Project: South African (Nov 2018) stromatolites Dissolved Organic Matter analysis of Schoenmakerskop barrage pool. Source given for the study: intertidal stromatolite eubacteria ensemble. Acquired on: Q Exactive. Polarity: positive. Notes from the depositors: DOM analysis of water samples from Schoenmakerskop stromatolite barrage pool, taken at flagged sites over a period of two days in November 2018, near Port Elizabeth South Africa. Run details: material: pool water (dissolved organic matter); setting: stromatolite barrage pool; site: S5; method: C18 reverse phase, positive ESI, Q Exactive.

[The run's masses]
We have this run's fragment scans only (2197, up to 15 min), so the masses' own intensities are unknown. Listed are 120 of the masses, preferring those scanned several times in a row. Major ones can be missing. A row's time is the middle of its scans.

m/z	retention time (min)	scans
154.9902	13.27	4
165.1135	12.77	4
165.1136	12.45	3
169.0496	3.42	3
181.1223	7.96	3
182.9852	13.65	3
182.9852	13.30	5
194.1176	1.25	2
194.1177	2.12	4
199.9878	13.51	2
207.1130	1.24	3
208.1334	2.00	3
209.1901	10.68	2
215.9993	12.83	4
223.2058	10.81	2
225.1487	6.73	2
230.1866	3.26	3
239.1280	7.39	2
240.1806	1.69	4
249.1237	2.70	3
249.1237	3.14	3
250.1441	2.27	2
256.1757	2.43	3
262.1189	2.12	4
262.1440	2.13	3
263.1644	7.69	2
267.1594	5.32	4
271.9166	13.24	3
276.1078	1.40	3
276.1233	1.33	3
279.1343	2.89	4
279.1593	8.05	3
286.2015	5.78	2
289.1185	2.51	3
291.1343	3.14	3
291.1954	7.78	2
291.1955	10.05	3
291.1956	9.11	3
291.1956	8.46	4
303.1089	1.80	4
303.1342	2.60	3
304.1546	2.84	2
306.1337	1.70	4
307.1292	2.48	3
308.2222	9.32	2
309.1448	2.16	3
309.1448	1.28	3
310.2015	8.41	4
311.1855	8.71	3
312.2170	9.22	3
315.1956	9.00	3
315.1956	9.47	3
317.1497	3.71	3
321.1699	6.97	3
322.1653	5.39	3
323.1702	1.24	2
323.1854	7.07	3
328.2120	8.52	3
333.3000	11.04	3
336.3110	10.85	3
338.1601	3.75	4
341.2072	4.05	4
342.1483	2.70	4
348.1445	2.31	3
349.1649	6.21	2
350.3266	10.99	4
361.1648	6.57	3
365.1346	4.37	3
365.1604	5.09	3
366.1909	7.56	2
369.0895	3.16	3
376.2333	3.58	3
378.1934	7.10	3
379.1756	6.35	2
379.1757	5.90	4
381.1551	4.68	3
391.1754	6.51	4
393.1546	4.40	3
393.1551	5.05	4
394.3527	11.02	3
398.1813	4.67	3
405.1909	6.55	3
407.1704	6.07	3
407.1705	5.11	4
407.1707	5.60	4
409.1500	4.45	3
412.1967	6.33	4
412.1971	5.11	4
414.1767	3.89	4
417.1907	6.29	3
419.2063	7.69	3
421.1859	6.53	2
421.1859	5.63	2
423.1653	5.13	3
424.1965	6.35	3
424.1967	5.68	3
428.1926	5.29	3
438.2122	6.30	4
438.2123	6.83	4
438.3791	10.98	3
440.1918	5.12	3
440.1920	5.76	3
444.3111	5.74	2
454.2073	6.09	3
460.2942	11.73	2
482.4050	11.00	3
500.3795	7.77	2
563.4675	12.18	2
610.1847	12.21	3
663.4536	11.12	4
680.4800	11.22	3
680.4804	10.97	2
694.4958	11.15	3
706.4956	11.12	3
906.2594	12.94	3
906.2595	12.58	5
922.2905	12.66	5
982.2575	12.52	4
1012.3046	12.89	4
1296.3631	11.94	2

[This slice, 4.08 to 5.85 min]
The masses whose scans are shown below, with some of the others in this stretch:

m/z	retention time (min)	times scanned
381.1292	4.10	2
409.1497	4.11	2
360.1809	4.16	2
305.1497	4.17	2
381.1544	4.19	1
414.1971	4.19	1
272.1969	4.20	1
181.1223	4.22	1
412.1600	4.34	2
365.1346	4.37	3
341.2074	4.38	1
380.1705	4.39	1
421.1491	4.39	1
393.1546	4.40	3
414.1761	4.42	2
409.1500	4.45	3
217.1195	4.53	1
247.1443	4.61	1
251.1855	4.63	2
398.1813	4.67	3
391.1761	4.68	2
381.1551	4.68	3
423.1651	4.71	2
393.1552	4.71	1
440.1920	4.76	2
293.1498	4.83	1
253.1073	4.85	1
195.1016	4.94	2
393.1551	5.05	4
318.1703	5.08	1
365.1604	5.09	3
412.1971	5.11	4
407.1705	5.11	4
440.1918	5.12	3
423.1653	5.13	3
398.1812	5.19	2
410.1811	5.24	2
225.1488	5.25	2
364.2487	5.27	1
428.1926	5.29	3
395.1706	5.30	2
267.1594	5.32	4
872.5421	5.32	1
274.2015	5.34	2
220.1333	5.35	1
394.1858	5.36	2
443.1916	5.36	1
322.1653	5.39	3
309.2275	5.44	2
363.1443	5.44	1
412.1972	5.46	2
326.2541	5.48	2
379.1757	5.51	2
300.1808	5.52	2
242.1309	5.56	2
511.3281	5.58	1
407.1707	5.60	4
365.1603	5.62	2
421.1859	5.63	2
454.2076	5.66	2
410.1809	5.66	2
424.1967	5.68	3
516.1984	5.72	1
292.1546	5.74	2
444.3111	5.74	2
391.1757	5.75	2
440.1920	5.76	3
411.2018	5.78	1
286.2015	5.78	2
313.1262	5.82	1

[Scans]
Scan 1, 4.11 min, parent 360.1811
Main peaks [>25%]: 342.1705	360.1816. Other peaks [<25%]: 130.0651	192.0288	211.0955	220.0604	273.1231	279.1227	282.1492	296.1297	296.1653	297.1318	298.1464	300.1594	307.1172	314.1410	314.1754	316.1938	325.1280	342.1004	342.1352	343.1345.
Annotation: Peaks explained: 342.1705 C20H24NO4+, 314.1754 C19H24NO3+, 300.1594 C18H22NO3+, 220.0604 C11H10NO4+, 130.0651 C9H8N+. The ion is C20H26NO5+. Estimated probability 1.00.

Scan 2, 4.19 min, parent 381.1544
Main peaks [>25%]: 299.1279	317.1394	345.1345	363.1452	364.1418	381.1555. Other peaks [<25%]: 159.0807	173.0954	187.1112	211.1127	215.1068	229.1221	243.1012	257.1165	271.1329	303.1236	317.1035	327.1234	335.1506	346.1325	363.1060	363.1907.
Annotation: Mass differences fit 3 H2O to 327.1234. Peaks explained: 299.1279 C18H19O4+, 271.1329 C17H19O3+, 257.1165 C16H17O3+, 229.1221 C15H17O2+, 215.1068 C14H15O2+, 187.1112 C13H15O+. Ion C19H25O8+, likely [M+H]+ of C19H24O8; structure open. Estimated probability 0.91.

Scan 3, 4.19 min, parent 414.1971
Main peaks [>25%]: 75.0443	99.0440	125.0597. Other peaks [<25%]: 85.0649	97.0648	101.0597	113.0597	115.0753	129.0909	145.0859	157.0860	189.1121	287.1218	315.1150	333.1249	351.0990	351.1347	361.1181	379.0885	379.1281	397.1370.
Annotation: Fragment formulas: 125.0597 C7H9O2+, 99.0440 C5H7O2+. Ion C16H32NO11+, likely [M+NH4]+ of C16H28O11; structure open. Estimated probability 0.77.

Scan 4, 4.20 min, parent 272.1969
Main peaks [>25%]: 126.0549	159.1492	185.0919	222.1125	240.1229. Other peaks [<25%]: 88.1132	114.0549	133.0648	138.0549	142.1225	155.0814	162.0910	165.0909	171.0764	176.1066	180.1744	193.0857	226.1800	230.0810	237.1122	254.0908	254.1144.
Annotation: Ion formula probably C13H26N3O3+. This scan alone may not settle the call.

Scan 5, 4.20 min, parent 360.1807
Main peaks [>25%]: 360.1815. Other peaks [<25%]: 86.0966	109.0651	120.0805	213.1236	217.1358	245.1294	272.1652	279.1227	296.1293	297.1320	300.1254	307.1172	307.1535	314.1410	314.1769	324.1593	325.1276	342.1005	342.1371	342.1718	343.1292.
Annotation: Mass differences fit 2 H2O to 324.1593. The ion is C20H26NO5+. This scan alone may not settle the call.

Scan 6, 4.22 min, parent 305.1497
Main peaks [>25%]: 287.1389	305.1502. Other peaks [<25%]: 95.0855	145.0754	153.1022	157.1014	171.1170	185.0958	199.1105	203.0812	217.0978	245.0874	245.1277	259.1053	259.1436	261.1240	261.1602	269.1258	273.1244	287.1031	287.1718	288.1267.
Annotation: Fragments: 287.1389 C16H19N2O3+, 259.1436 C15H19N2O2+, 153.1022 C8H13N2O+. The ion is C16H21N2O4+. Estimated probability 0.99.
Structure candidates for C16H20N2O4 [M+H]+, most likely first:
- CC1CC2OC(=O)C3(CCN=N3)C2C(O)C2(C)C(=O)C=CC12 (0.08)
- CCC1C(=O)NC(C=C2NC(=O)C(CCC(=O)O)=C2C)=C1C (0.05)
- CCC1=C(C=C2NC(=O)C(CCC(=O)O)=C2C)NC(=O)C1C (0.04)
- other (0.83)

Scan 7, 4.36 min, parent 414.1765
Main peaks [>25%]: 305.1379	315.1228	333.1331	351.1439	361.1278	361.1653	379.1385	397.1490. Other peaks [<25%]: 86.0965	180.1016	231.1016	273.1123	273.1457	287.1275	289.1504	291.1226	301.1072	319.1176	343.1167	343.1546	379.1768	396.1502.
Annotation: Fragments: 397.1490 C19H25O9+, 379.1385 C19H23O8+, 351.1439 C18H23O7+, 333.1331 C18H21O6+. The ion is C19H28NO9+. Estimated probability 1.00.

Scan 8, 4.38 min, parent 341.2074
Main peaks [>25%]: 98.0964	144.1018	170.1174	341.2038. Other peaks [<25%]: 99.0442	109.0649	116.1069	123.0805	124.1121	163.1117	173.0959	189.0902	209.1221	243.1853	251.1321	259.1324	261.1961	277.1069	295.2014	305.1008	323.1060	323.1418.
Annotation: Assigned product ions: 295.2014 C16H27N2O3+, 170.1174 C9H16NO2+, 144.1018 C7H14NO2+, 124.1121 C8H14N+, 116.1069 C6H14NO+, 98.0964 C6H12N+. Perindoprilat, CCCC(NC(C)C(=O)N1C(C(=O)O)CC2CCCCC21)C(=O)O or a close isomer (C17H28N2O5, [M+H]+). Estimated probability 0.95. Likely class: Carboxylic acids and derivatives.

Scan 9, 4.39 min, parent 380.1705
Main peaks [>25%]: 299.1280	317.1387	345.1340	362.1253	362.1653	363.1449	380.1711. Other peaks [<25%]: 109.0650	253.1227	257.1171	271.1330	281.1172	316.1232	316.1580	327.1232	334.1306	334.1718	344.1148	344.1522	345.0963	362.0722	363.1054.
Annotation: Mass differences fit H2O + NH3 to 345.1340. Assigned ions: 345.1340 C19H21O6+, 317.1387 C18H21O5+. Ion C19H26NO7+, likely [M+NH4]+ of C19H22O7; structure open. Estimated probability 0.85.
Structure candidates for C19H22O7 [M+NH4]+, most likely first:
- Nagilactone C, CC(C)c1oc(=O)cc2c1C(O)C1OC(=O)C3(C)C(O)C4OC4C2(C)C13 (0.10)
- other (0.90)

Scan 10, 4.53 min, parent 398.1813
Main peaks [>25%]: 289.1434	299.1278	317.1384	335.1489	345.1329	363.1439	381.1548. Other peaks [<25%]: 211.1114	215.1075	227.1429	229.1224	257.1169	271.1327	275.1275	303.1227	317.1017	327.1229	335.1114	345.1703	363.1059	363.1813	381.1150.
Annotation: Assigned ions: 381.1548 C19H25O8+, 363.1439 C19H23O7+, 335.1489 C18H23O6+. The ion is C19H28NO8+. Estimated probability 1.00.

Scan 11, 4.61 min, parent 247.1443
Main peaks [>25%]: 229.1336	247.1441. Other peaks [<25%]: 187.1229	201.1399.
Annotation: The ion is C14H19N2O2+. Estimated probability 1.00. Likely class: Benzimidazoles.

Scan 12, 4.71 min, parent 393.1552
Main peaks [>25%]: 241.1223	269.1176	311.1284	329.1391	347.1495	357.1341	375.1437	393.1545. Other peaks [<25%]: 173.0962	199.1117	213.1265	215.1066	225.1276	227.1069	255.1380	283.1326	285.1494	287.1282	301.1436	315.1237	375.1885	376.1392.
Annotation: The ion is C20H25O8+. Estimated probability 1.00.

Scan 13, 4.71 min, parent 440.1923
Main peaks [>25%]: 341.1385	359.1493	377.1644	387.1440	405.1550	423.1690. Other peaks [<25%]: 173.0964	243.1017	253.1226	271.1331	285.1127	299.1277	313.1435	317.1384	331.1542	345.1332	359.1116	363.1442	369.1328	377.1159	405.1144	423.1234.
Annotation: Assigned ions: 405.1550 C21H25O8+, 387.1440 C21H23O7+, 359.1493 C20H23O6+, 341.1385 C20H21O5+, 313.1435 C19H21O4+, 299.1277 C18H19O4+. Ion C21H30NO9+, likely [M+NH4]+ of C21H26O9; structure open. Estimated probability 0.92.

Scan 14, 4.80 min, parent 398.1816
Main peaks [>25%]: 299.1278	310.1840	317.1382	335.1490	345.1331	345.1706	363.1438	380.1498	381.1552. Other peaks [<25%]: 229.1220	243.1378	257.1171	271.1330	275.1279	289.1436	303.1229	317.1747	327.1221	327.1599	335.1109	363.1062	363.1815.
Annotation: Ion C19H28NO8+, likely [M+NH4]+ of C19H24O8; structure open. Estimated probability 0.96.

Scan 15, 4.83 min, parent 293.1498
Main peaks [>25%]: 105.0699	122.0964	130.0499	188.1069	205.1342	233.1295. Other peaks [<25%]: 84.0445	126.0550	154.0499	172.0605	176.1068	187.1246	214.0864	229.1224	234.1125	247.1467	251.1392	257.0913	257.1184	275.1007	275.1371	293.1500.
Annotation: Peaks explained: 188.1069 C12H14NO+, 105.0699 C8H9+. The ion is C15H21N2O4+. Estimated probability 1.00. Likely class: Carboxylic acids and derivatives.

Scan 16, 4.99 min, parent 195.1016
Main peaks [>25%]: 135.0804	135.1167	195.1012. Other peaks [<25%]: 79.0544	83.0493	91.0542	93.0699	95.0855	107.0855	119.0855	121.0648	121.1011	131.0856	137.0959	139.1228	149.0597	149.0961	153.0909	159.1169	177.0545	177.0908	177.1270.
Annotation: Peaks explained: 177.0908 C11H13O2+, 149.0961 C10H13O+, 135.0804 C9H11O+, 119.0855 C9H11+, 107.0855 C8H11+, 93.0699 C7H9+. The ion is C11H15O3+. Estimated probability 0.99.

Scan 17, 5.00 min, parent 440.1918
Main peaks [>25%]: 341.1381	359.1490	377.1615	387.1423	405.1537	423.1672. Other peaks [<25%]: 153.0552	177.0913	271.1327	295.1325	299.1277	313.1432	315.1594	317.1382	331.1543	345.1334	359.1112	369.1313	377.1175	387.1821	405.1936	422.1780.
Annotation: Fragment formulas: 405.1537 C21H25O8+, 359.1490 C20H23O6+, 341.1381 C20H21O5+, 331.1543 C19H23O5+, 313.1432 C19H21O4+, 299.1277 C18H19O4+. Ion C21H30NO9+, likely [M+NH4]+ of C21H26O9; structure open. Estimated probability 0.93.

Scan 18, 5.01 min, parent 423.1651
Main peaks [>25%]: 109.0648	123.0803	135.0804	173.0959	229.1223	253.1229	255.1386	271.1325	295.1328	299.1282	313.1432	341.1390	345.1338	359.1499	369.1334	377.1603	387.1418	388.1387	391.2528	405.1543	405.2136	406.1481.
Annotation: Comes out with scan 17, and the two masses fit one molecule, C21H26O9, as [M+NH4]+ there and [M+H]+ here. So this ion is probably C21H27O9+.

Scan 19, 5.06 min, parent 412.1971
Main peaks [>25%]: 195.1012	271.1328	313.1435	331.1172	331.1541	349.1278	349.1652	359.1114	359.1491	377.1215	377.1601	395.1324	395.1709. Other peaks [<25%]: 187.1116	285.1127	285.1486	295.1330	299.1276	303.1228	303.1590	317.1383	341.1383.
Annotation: Fragments: 395.1709 C20H27O8+, 377.1601 C20H25O7+, 359.1491 C20H23O6+, 349.1652 C19H25O6+, 331.1541 C19H23O5+, 195.1012 C11H15O3+. Ion C20H30NO8+, likely [M+NH4]+ of C20H26O8; structure open. Estimated probability 0.97.

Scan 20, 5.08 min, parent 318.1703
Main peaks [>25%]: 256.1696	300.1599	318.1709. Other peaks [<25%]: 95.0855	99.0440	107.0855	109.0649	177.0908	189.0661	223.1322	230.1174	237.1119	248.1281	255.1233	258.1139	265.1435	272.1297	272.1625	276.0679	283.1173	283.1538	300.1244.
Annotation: Fragments: 300.1599 C18H22NO3+, 256.1696 C17H22NO+. The ion is C18H24NO4+. Estimated probability 0.96.

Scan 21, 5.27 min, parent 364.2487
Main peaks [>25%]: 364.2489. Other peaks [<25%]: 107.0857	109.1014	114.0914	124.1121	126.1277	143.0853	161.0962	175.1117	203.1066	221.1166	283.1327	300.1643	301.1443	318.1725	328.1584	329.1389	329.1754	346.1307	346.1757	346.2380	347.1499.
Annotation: Assigned ions: 346.2380 C21H32NO3+, 203.1066 C13H15O2+, 161.0962 C11H13O+. The ion is C21H34NO4+. Estimated probability 0.97.

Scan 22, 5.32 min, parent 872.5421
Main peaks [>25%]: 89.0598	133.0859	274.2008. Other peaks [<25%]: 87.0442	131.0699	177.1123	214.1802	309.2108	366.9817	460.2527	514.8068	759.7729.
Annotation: The ion is C38H82NO20+. Estimated probability 0.92. Likely class: Organooxygen compounds.

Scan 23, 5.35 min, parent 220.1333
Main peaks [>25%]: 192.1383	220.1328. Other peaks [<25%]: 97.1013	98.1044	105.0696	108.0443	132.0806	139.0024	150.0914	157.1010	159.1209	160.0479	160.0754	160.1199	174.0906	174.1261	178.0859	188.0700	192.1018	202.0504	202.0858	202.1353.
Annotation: Mass differences fit CO to 192.1383, C2H4 to 192.1018, C2H6O to 174.0906. Fragments: 192.1383 C12H18NO+, 174.0906 C11H12NO+. Ion C13H18NO2+, likely [M+H]+ of C13H17NO2; structure open. Estimated probability 0.88.

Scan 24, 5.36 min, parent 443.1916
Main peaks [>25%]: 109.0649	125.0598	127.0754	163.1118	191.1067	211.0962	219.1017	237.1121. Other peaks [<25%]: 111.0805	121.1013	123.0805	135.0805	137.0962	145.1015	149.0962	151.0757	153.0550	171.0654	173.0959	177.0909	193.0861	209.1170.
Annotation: Assigned product ions: 237.1121 C13H17O4+, 219.1017 C13H15O3+. Ion C21H31O10+, likely [M+H]+ of C21H30O10; structure open. Estimated probability 0.78.

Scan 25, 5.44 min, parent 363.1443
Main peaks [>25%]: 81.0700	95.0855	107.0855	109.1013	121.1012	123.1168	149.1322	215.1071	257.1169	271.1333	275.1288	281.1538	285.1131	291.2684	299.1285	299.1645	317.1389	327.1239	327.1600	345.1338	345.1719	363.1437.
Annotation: Assigned ions: 345.1338 C19H21O6+, 317.1389 C18H21O5+, 299.1285 C18H19O4+, 95.0855 C7H11+. The ion is C19H23O7+. Estimated probability 0.99.

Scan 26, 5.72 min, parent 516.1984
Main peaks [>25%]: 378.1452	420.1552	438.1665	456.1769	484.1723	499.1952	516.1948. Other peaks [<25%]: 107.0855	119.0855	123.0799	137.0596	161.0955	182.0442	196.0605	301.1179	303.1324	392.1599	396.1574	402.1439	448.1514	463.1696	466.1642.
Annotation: Mass differences fit CH4O to 484.1723, C2H4O2 to 456.1769. Fragments with one fitting formula: 137.0596 C8H9O2+, 119.0855 C9H11+, 107.0855 C8H11+. Tentative formulas, best first: C25H30N3O9+ 0.10.

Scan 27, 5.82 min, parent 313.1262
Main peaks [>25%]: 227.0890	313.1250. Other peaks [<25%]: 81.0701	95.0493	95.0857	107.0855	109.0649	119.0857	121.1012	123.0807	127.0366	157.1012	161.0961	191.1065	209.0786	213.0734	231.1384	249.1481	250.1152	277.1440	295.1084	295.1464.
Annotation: Fragments: 227.0890 C9H16NaO5+, 213.0734 C8H14NaO5+, 209.0786 C9H14NaO4+, 119.0857 C9H11+. Ion formula probably C13H22NaO7+. Estimated probability 0.82.

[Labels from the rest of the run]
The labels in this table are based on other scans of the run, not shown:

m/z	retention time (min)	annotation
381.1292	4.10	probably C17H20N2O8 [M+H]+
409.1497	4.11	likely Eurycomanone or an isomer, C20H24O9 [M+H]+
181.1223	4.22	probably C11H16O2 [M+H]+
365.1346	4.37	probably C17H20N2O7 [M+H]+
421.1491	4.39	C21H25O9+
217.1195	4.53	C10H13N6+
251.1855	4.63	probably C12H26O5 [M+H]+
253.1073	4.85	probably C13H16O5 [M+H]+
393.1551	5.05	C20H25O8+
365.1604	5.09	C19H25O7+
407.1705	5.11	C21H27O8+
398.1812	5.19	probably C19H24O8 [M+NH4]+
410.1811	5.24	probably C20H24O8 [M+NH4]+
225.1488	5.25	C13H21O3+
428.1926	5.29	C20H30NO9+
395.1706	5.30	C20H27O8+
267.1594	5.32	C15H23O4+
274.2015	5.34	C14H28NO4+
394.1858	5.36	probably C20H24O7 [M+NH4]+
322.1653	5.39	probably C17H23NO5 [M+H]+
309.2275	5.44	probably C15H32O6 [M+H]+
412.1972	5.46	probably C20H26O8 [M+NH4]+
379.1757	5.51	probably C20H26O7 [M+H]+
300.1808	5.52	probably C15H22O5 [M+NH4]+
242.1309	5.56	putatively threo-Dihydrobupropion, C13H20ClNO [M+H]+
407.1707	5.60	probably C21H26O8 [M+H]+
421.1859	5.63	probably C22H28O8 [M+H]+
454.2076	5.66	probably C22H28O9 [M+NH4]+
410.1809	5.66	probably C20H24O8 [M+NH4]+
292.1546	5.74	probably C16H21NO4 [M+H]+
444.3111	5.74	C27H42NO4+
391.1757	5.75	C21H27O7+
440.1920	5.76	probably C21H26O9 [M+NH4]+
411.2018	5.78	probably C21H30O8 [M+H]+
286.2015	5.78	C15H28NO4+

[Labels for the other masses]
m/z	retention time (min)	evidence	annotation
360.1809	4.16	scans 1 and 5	C20H26NO5+
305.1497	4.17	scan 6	C16H21N2O4+
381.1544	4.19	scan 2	probably C19H24O8 [M+H]+
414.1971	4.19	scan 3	probably C16H28O11 [M+NH4]+
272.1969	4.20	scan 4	tentatively C13H26N3O3+
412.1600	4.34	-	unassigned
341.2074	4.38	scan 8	Perindoprilat or an isomer, C17H28N2O5 [M+H]+
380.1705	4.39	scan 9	probably C19H22O7 [M+NH4]+
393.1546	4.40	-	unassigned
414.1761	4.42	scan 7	C19H28NO9+
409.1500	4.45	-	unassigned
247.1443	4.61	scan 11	C14H19N2O2+
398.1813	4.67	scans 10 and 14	probably C19H24O8 [M+NH4]+
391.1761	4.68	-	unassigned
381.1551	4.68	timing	probably [M+H]+ of the molecule that gives 398.1813 (C19H24O8)
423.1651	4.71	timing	probably [M+H]+ of the molecule that gives 440.1920 (C21H26O9)
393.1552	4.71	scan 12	C20H25O8+
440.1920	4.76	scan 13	probably C21H26O9 [M+NH4]+
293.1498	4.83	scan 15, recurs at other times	C15H21N2O4+ (perhaps background, or a peak's tail)
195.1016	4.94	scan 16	C11H15O3+
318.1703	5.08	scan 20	C18H24NO4+
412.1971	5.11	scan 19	probably C20H26O8 [M+NH4]+
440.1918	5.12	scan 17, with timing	probably [M+NH4]+ of the molecule that gives 423.1653 (C21H26O9)
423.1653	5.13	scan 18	probably C21H26O9 [M+H]+
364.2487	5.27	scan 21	C21H34NO4+
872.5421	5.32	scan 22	C38H82NO20+
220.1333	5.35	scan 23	probably C13H17NO2 [M+H]+
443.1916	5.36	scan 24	probably C21H30O10 [M+H]+
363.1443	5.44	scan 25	C19H23O7+
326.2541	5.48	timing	probably [M+NH4]+ of the molecule that gives 309.2275 (C15H32O6)
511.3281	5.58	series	likely an ethoxylated polymer, in a series with steps of C2H4O
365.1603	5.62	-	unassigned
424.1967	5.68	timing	probably [M+NH4]+ of the molecule that gives 407.1707 (C21H26O8)
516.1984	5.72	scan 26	unassigned
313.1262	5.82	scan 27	tentatively C13H22NaO7+

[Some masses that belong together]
- At 4.67 min, 2 masses probably come from one molecule, C19H24O8: 398.1813 [M+NH4]+ and 381.1551 [M+H]+.
- At 4.76 min, 2 masses probably come from one molecule, C21H26O9: 440.1920 [M+NH4]+ and 423.1651 [M+H]+.
- At 5.13 min, 2 masses probably come from one molecule, C21H26O9: 423.1653 [M+H]+ and 440.1918 [M+NH4]+.
- At 5.44 min, 2 masses probably come from one molecule, C15H32O6: 309.2275 [M+H]+ and 326.2541 [M+NH4]+.
- At 5.60 min, 2 masses probably come from one molecule, C21H26O8: 407.1707 [M+H]+ and 424.1967 [M+NH4]+.